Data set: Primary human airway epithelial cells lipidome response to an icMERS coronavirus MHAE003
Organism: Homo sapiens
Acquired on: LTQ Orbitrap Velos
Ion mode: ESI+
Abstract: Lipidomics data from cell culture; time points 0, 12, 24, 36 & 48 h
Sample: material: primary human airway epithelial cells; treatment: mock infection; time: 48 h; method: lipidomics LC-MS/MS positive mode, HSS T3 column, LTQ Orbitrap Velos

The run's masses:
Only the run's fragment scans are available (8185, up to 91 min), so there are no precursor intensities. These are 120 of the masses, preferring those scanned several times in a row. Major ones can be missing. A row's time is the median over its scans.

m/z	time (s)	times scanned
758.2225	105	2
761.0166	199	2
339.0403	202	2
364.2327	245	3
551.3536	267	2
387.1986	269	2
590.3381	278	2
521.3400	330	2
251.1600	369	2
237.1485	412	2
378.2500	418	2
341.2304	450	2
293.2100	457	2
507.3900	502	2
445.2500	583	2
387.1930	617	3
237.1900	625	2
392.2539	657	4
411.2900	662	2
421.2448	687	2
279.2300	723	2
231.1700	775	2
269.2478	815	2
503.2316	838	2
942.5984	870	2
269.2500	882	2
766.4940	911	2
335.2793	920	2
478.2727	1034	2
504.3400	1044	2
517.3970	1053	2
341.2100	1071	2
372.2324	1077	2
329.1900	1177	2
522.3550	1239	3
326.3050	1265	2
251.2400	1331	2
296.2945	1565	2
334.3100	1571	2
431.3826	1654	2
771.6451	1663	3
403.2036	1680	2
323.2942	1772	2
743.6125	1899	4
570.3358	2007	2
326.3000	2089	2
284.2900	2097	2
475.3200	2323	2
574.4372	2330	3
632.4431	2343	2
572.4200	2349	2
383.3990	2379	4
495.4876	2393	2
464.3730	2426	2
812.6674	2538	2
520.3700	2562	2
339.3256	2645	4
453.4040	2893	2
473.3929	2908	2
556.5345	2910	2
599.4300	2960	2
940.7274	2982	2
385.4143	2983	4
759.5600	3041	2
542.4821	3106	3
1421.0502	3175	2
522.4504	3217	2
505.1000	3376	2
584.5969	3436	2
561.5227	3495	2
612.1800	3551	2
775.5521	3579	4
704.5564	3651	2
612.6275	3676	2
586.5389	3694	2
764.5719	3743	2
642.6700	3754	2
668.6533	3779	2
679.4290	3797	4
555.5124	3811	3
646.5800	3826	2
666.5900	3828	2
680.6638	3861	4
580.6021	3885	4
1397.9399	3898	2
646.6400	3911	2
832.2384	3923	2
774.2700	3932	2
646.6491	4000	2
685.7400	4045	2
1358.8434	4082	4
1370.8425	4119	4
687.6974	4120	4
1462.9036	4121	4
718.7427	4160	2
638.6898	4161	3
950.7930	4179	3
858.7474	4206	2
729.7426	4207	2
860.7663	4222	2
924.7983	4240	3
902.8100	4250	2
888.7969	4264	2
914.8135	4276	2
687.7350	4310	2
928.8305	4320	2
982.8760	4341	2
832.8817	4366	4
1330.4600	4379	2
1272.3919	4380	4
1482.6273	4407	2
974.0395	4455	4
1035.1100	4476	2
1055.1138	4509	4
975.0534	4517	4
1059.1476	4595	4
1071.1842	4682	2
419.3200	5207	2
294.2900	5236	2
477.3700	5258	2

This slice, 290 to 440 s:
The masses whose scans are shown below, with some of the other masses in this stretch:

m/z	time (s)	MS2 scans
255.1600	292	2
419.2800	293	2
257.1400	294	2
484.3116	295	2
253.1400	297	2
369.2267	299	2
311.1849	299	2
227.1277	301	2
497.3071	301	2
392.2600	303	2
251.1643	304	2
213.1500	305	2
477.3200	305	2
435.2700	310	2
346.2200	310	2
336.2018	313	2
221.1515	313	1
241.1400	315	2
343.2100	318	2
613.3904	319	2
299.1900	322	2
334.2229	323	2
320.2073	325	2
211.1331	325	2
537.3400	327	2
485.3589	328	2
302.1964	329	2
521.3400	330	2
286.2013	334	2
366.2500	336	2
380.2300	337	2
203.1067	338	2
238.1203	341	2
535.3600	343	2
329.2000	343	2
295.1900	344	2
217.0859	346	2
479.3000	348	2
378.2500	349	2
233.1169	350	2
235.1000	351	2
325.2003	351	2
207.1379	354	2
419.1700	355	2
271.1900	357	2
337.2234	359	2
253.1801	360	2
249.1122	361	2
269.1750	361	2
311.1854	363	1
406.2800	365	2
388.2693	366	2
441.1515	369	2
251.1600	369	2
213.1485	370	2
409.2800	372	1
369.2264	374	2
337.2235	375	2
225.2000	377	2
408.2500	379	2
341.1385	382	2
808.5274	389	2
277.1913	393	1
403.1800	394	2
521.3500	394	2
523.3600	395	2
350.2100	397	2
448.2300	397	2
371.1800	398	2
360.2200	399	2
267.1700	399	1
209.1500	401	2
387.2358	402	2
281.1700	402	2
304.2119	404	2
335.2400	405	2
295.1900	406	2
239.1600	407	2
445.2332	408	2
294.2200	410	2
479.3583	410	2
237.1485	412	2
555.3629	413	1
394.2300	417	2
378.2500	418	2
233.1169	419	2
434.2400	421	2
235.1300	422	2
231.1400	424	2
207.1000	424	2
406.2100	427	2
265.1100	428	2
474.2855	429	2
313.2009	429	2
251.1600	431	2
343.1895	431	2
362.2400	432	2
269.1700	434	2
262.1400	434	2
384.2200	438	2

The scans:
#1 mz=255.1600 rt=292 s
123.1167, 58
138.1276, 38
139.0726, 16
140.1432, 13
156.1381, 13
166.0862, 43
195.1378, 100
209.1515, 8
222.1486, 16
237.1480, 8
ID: Best ion formula, uncertain: C14H23O4+. Confidence 0.63.
Annotated peaks: 123.1167 C9H15+; 195.1378 C12H19O2+ (C2H4O2 lost); 237.1480 C14H21O3+ (H2O lost)

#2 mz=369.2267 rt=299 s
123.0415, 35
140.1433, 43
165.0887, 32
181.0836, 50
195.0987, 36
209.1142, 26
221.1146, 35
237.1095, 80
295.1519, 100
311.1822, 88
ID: By mass alone: 140.1433 C9H18N+.

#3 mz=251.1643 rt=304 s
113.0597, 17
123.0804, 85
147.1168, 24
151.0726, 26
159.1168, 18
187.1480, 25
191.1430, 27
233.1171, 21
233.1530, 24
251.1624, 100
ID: C15H23O3+; most likely C15H22O3 as [M+H]+. No structure assigned. Confidence 0.92.
Annotated peaks: 113.0597 C6H9O2+; 123.0804 C8H11O+; 147.1168 C11H15+; 159.1168 C12H15+ (C3H8O3 lost); 187.1480 C14H19+ (CH2O2 + H2O lost); 191.1430 C13H19O+ (C2H4O2 lost); 233.1530 C15H21O2+ (H2O lost); 251.1624 C15H23O3+ (precursor)

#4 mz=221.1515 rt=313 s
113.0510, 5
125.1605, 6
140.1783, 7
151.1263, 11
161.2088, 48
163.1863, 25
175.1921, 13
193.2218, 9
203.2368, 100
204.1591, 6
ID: Best ion formula, uncertain: C12H22NaO2+. This scan alone may not settle the call. Some main peaks are unassigned, so the spectrum may be mixed.

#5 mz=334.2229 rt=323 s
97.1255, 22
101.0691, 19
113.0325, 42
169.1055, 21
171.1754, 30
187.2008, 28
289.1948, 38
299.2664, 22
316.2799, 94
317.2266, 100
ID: Best ion formula, uncertain: C16H32NO6+. This scan alone may not settle the call. Some main peaks are unassigned, so the spectrum may be mixed.

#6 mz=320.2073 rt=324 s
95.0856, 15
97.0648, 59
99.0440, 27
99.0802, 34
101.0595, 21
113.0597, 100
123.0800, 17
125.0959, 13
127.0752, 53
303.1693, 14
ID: C15H30NO6+; most likely C15H26O6 as [M+NH4]+. No structure assigned. Confidence 0.94.
Annotated peaks: 95.0856 C7H11+; 97.0648 C6H9O+; 99.0440 C5H7O2+; 99.0802 C6H11O+; 101.0595 C5H9O2+; 113.0597 C6H9O2+; 123.0800 C8H11O+; 125.0959 C8H13O+; 127.0752 C7H11O2+
Chance of each structure for C15H26O6 [M+NH4]+: CC1(C)OCC(C2OC(C)(C)OC2C2COC(C)(C)O2)O1, p=0.12; not listed, p=0.88

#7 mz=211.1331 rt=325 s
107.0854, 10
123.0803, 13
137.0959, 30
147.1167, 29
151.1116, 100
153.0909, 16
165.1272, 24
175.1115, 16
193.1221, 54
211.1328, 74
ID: C12H19O3+; most likely C12H18O3 as [M+H]+. No structure assigned. Confidence 0.84.
Annotated peaks: 107.0854 C8H11+; 123.0803 C8H11O+ (C4H8O2 lost); 137.0959 C9H13O+ (C3H6O2 lost); 147.1167 C11H15+ (CH2O2 + H2O lost); 151.1116 C10H15O+ (C2H4O2 lost); 153.0909 C9H13O2+ (C3H6O lost); 165.1272 C11H17O+ (CH2O2 lost); 175.1115 C12H15O+ (2 H2O lost); 193.1221 C12H17O2+ (H2O lost); 211.1328 C12H19O3+ (precursor)

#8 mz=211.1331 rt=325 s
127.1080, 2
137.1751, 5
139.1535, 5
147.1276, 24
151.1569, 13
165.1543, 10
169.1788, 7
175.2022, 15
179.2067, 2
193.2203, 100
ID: The ion is C12H19O3+. This scan alone may not settle the call. Some main peaks are unassigned, so the spectrum may be mixed.

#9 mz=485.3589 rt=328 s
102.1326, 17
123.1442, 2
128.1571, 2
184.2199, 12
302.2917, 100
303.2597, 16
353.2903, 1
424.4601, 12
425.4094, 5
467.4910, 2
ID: Tentatively CC1(C)CC(OC(=O)CCC(=O)OC2CC(C)(C)N(CCO)C(C)(C)C2)CC(C)(C)N1CCO (C26H48N2O6, [M+H]+). This scan alone may not settle the call. Confidence 0.67.
Chance of each structure for C26H48N2O6 [M+H]+: CC1(C)CC(OC(=O)CCC(=O)OC2CC(C)(C)N(CCO)C(C)(C)C2)CC(C)(C)N1CCO, p=0.67; CCON1C(C)(C)CC(OC(=O)CCC(=O)OC2CC(C)(C)N(OCC)C(C)(C)C2)CC1(C)C, p=0.04; not listed, p=0.29

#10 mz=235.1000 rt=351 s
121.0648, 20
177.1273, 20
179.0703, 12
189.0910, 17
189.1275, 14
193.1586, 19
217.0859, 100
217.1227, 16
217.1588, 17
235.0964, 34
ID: Not annotated.

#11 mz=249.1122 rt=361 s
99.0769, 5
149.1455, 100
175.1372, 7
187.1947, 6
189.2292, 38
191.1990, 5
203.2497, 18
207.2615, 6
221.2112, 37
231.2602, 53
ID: The ion is C14H17O4+. This scan alone may not settle the call. Some main peaks are unassigned, so the spectrum may be mixed.

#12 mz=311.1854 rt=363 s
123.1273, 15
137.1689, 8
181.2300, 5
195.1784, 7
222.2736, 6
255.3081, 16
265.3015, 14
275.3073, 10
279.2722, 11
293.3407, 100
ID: Best ion formula, uncertain: C17H27O5+. This scan alone may not settle the call. Some main peaks are unassigned, so the spectrum may be mixed.

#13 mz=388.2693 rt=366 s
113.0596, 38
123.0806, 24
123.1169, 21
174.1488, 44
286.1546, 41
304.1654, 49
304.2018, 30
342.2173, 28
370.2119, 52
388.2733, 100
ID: By mass alone: 123.1169 C9H15+.

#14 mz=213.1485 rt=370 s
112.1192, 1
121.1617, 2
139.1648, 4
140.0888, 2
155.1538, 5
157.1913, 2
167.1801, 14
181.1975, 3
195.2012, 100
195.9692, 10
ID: The ion is C12H21O3+. This scan alone may not settle the call. Some main peaks are unassigned, so the spectrum may be mixed.

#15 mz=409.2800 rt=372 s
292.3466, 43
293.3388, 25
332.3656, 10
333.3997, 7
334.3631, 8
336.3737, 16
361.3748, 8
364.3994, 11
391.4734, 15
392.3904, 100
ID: Best ion formula, uncertain: C21H37N4O4+. This ion alone may not settle the call. Some main peaks are unassigned, so the spectrum may be mixed.

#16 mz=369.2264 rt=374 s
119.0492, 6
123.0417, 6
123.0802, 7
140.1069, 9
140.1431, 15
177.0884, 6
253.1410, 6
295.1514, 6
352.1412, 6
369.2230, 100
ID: By mass alone: 140.1431 C9H18N+.

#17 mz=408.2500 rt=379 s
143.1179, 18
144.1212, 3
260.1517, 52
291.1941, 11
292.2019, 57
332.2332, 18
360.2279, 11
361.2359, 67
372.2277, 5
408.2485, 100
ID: Ranked ion formulas (unconfirmed): C21H34N3O5+ 0.15.

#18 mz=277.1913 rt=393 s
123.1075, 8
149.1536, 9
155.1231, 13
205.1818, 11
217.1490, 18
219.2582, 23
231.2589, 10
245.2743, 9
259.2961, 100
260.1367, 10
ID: Best ion formula, uncertain: C16H25N2O2+. This scan alone may not settle the call. Some main peaks are unassigned, so the spectrum may be mixed.

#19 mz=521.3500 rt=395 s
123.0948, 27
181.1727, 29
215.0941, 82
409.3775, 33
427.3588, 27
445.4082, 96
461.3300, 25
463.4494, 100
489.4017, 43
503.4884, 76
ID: Precursor loses C2H4O2 to 461.3300.

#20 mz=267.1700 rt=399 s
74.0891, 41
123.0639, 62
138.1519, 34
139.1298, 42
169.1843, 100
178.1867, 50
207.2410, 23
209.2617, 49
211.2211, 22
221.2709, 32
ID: Best ion formula, uncertain: C14H23N2O3+. This scan alone may not settle the call. Some main peaks are unassigned, so the spectrum may be mixed.

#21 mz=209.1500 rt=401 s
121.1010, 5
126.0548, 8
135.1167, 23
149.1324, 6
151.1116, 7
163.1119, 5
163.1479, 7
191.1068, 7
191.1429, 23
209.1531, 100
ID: No confident match or formula.

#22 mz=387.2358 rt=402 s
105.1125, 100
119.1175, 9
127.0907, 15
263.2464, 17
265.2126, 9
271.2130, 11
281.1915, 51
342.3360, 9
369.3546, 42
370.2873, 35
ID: By mass alone: 119.1175 C5H15N2O+, 105.1125 C3H13N4+.

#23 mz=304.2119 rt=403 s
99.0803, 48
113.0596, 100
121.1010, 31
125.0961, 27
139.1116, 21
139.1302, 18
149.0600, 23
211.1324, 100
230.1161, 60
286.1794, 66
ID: No annotation.

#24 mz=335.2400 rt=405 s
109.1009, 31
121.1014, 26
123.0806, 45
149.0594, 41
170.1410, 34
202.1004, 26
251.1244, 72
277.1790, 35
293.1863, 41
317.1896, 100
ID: By mass alone: 121.1014 C9H13+, 109.1009 C8H13+.

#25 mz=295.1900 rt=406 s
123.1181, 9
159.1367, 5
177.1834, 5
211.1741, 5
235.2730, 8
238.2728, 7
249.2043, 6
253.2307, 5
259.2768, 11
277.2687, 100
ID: The ion is C17H27O4+. This scan alone may not settle the call. Some main peaks are unassigned, so the spectrum may be mixed.

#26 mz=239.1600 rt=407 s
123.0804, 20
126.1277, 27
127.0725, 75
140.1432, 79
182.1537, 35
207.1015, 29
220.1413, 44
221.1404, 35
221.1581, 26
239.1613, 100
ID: No annotation.

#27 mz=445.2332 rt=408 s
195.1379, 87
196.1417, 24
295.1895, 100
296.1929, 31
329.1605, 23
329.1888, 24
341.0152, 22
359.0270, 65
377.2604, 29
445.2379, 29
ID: Unknown.

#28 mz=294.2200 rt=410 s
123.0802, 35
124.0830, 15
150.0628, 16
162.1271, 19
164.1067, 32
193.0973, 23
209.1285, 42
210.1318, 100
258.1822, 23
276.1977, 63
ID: By mass alone: 162.1271 C11H16N+.

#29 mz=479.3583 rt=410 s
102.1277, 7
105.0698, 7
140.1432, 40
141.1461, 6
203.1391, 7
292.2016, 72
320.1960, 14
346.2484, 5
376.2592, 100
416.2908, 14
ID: Ranked ion formulas (unconfirmed): C26H47N4O4+ 0.08. By mass alone: 140.1432 C9H18N+, 105.0698 C8H9+, 102.1277 C6H16N+.

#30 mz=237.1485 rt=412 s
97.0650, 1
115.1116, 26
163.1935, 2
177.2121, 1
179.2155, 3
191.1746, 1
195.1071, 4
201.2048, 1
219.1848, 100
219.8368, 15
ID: The ion is C14H21O3+. This scan alone may not settle the call. Some main peaks are unassigned, so the spectrum may be mixed.

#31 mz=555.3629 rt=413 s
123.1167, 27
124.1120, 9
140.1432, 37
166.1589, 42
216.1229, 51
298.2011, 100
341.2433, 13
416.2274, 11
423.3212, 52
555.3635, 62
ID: Ranked ion formulas (unconfirmed): C29H51N2O8+ 0.18. Precursor loses C5H8O4 to 423.3212. By mass alone: 166.1589 C11H20N+, 140.1432 C9H18N+, 124.1120 C8H14N+, 123.1167 C9H15+.

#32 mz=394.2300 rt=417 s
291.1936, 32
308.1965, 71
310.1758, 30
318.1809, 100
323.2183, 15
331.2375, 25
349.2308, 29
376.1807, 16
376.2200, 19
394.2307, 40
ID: Ranked ion formulas (unconfirmed): C18H33N3NaO5+ 0.11. Precursor loses H2O to 376.2200.

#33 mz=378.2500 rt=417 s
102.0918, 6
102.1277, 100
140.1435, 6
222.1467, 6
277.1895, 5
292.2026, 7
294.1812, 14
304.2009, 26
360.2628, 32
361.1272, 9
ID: By mass alone: 140.1435 C9H18N+, 102.1277 C6H16N+, 102.0918 C5H12NO+.

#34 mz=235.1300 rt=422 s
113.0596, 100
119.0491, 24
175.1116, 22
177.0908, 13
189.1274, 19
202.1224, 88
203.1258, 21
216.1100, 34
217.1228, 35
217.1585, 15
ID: Best ion formula, uncertain: C14H19O3+. Confidence 0.84.
Annotated peaks: 113.0596 C6H9O2+; 119.0491 C8H7O+; 175.1116 C12H15O+ (C2H4O2 lost); 177.0908 C11H13O2+ (C3H6O lost); 189.1274 C13H17O+ (CH2O2 lost); 217.1228 C14H17O2+ (H2O lost)

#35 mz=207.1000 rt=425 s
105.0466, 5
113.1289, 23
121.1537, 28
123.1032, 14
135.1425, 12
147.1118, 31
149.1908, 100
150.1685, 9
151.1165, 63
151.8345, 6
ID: Best ion formula, uncertain: C12H15O3+. This scan alone may not settle the call. Some main peaks are unassigned, so the spectrum may be mixed.

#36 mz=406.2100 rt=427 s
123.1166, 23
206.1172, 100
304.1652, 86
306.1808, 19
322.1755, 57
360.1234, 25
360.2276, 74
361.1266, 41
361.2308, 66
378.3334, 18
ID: By mass alone: 123.1166 C9H15+.

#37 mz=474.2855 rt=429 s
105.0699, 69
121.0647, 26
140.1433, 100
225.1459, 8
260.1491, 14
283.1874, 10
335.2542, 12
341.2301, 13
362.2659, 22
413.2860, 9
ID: By mass alone: 140.1433 C9H18N+, 105.0699 C8H9+.

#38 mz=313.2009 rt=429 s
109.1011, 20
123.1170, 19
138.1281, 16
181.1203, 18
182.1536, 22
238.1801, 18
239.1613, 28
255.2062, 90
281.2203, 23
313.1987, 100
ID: Best ion formula, uncertain: C17H29O5+. This scan alone may not settle the call.

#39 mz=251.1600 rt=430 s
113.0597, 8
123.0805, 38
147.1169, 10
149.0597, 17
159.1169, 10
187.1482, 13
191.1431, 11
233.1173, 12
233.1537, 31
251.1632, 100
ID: Unknown.

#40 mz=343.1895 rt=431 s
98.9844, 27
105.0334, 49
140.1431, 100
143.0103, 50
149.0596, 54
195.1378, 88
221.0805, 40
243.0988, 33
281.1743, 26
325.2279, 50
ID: Best ion formula, uncertain: C14H32O7P+. This scan alone may not settle the call. Confidence 0.62.
Annotated peaks: 98.9844 H4O4P+; 105.0334 C7H5O+; 143.0103 C2H8O5P+; 149.0596 C9H9O2+; 195.1378 C12H19O2+; 243.0988 C8H20O6P+

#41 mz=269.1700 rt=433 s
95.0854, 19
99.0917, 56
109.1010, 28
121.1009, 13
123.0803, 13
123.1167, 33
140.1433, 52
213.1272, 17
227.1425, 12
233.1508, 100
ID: Ranked ion formulas (unconfirmed): C11H21N6O2+ 0.24. By mass alone: 140.1433 C9H18N+, 123.1167 C9H15+, 109.1010 C8H13+, 99.0917 C5H11N2+, 95.0854 C7H11+.

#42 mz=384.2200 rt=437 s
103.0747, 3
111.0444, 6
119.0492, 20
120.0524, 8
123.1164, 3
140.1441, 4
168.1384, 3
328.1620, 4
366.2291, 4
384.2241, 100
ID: By mass alone: 140.1441 C9H18N+, 123.1164 C9H15+, 111.0444 C6H7O2+.

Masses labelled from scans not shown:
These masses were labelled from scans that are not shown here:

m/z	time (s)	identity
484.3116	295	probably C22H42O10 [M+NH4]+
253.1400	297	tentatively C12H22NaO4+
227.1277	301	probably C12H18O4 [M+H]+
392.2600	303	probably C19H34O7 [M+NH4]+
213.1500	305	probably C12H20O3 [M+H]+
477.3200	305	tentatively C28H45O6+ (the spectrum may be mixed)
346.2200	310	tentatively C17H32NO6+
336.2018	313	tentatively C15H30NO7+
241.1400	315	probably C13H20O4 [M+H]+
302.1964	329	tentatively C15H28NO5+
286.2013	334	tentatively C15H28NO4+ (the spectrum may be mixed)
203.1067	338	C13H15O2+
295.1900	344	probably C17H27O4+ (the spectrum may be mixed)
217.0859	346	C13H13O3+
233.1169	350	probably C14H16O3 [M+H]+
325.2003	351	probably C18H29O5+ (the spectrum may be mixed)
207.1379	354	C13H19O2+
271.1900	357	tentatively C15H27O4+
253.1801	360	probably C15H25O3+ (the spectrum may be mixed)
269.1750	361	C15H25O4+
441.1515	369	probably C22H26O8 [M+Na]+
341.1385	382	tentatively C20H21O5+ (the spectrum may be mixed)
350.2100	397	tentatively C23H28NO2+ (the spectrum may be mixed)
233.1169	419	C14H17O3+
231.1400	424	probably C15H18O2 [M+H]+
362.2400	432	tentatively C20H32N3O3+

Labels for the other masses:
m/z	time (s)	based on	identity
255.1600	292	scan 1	tentatively C14H23O4+
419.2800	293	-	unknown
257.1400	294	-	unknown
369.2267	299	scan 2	unknown
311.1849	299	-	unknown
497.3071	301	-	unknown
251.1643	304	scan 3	probably C15H22O3 [M+H]+
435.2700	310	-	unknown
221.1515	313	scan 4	tentatively C12H22NaO2+ (the spectrum may be mixed)
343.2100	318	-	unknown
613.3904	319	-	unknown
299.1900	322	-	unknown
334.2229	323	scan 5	tentatively C16H32NO6+ (the spectrum may be mixed)
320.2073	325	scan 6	probably C15H26O6 [M+NH4]+
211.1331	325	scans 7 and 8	probably C12H18O3 [M+H]+
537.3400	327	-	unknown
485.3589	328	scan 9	tentatively CC1(C)CC(OC(=O)CCC(=O)OC2CC(C)(C)N(CCO)C(C)(C)C2)CC(C)(C)N1CCO, C26H48N2O6 [M+H]+, usually a lab contaminant
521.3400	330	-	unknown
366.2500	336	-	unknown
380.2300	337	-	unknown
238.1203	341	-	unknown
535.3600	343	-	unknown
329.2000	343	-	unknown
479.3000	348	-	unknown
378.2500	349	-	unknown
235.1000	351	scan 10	unknown
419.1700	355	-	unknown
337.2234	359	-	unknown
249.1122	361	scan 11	probably C14H17O4+ (the spectrum may be mixed)
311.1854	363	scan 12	tentatively C17H27O5+ (the spectrum may be mixed)
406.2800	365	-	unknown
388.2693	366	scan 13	unknown
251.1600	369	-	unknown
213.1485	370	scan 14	probably C12H21O3+ (the spectrum may be mixed)
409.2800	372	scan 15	tentatively C21H37N4O4+ (the spectrum may be mixed)
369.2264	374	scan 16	unknown
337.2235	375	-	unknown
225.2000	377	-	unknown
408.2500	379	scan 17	unknown
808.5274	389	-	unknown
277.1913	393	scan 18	tentatively C16H25N2O2+ (the spectrum may be mixed)
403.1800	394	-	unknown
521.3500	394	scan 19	unknown
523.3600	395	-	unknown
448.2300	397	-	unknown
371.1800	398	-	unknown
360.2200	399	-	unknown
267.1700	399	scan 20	tentatively C14H23N2O3+ (the spectrum may be mixed)
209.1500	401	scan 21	unknown
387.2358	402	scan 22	unknown
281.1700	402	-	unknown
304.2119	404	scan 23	unknown
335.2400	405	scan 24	unknown
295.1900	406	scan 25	probably C17H27O4+ (the spectrum may be mixed)
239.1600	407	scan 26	unknown
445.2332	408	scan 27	unknown
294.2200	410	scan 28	unknown
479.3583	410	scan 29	unknown
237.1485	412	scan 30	probably C14H21O3+ (the spectrum may be mixed)
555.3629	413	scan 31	unknown
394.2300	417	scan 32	unknown
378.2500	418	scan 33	unknown
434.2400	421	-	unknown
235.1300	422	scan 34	tentatively C14H19O3+
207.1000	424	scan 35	tentatively C12H15O3+ (the spectrum may be mixed)
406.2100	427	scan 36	unknown
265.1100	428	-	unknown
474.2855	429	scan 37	unknown
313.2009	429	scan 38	tentatively C17H29O5+
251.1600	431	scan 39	unknown
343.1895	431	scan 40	tentatively C14H32O7P+
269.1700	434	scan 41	unknown
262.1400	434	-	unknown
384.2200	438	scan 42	unknown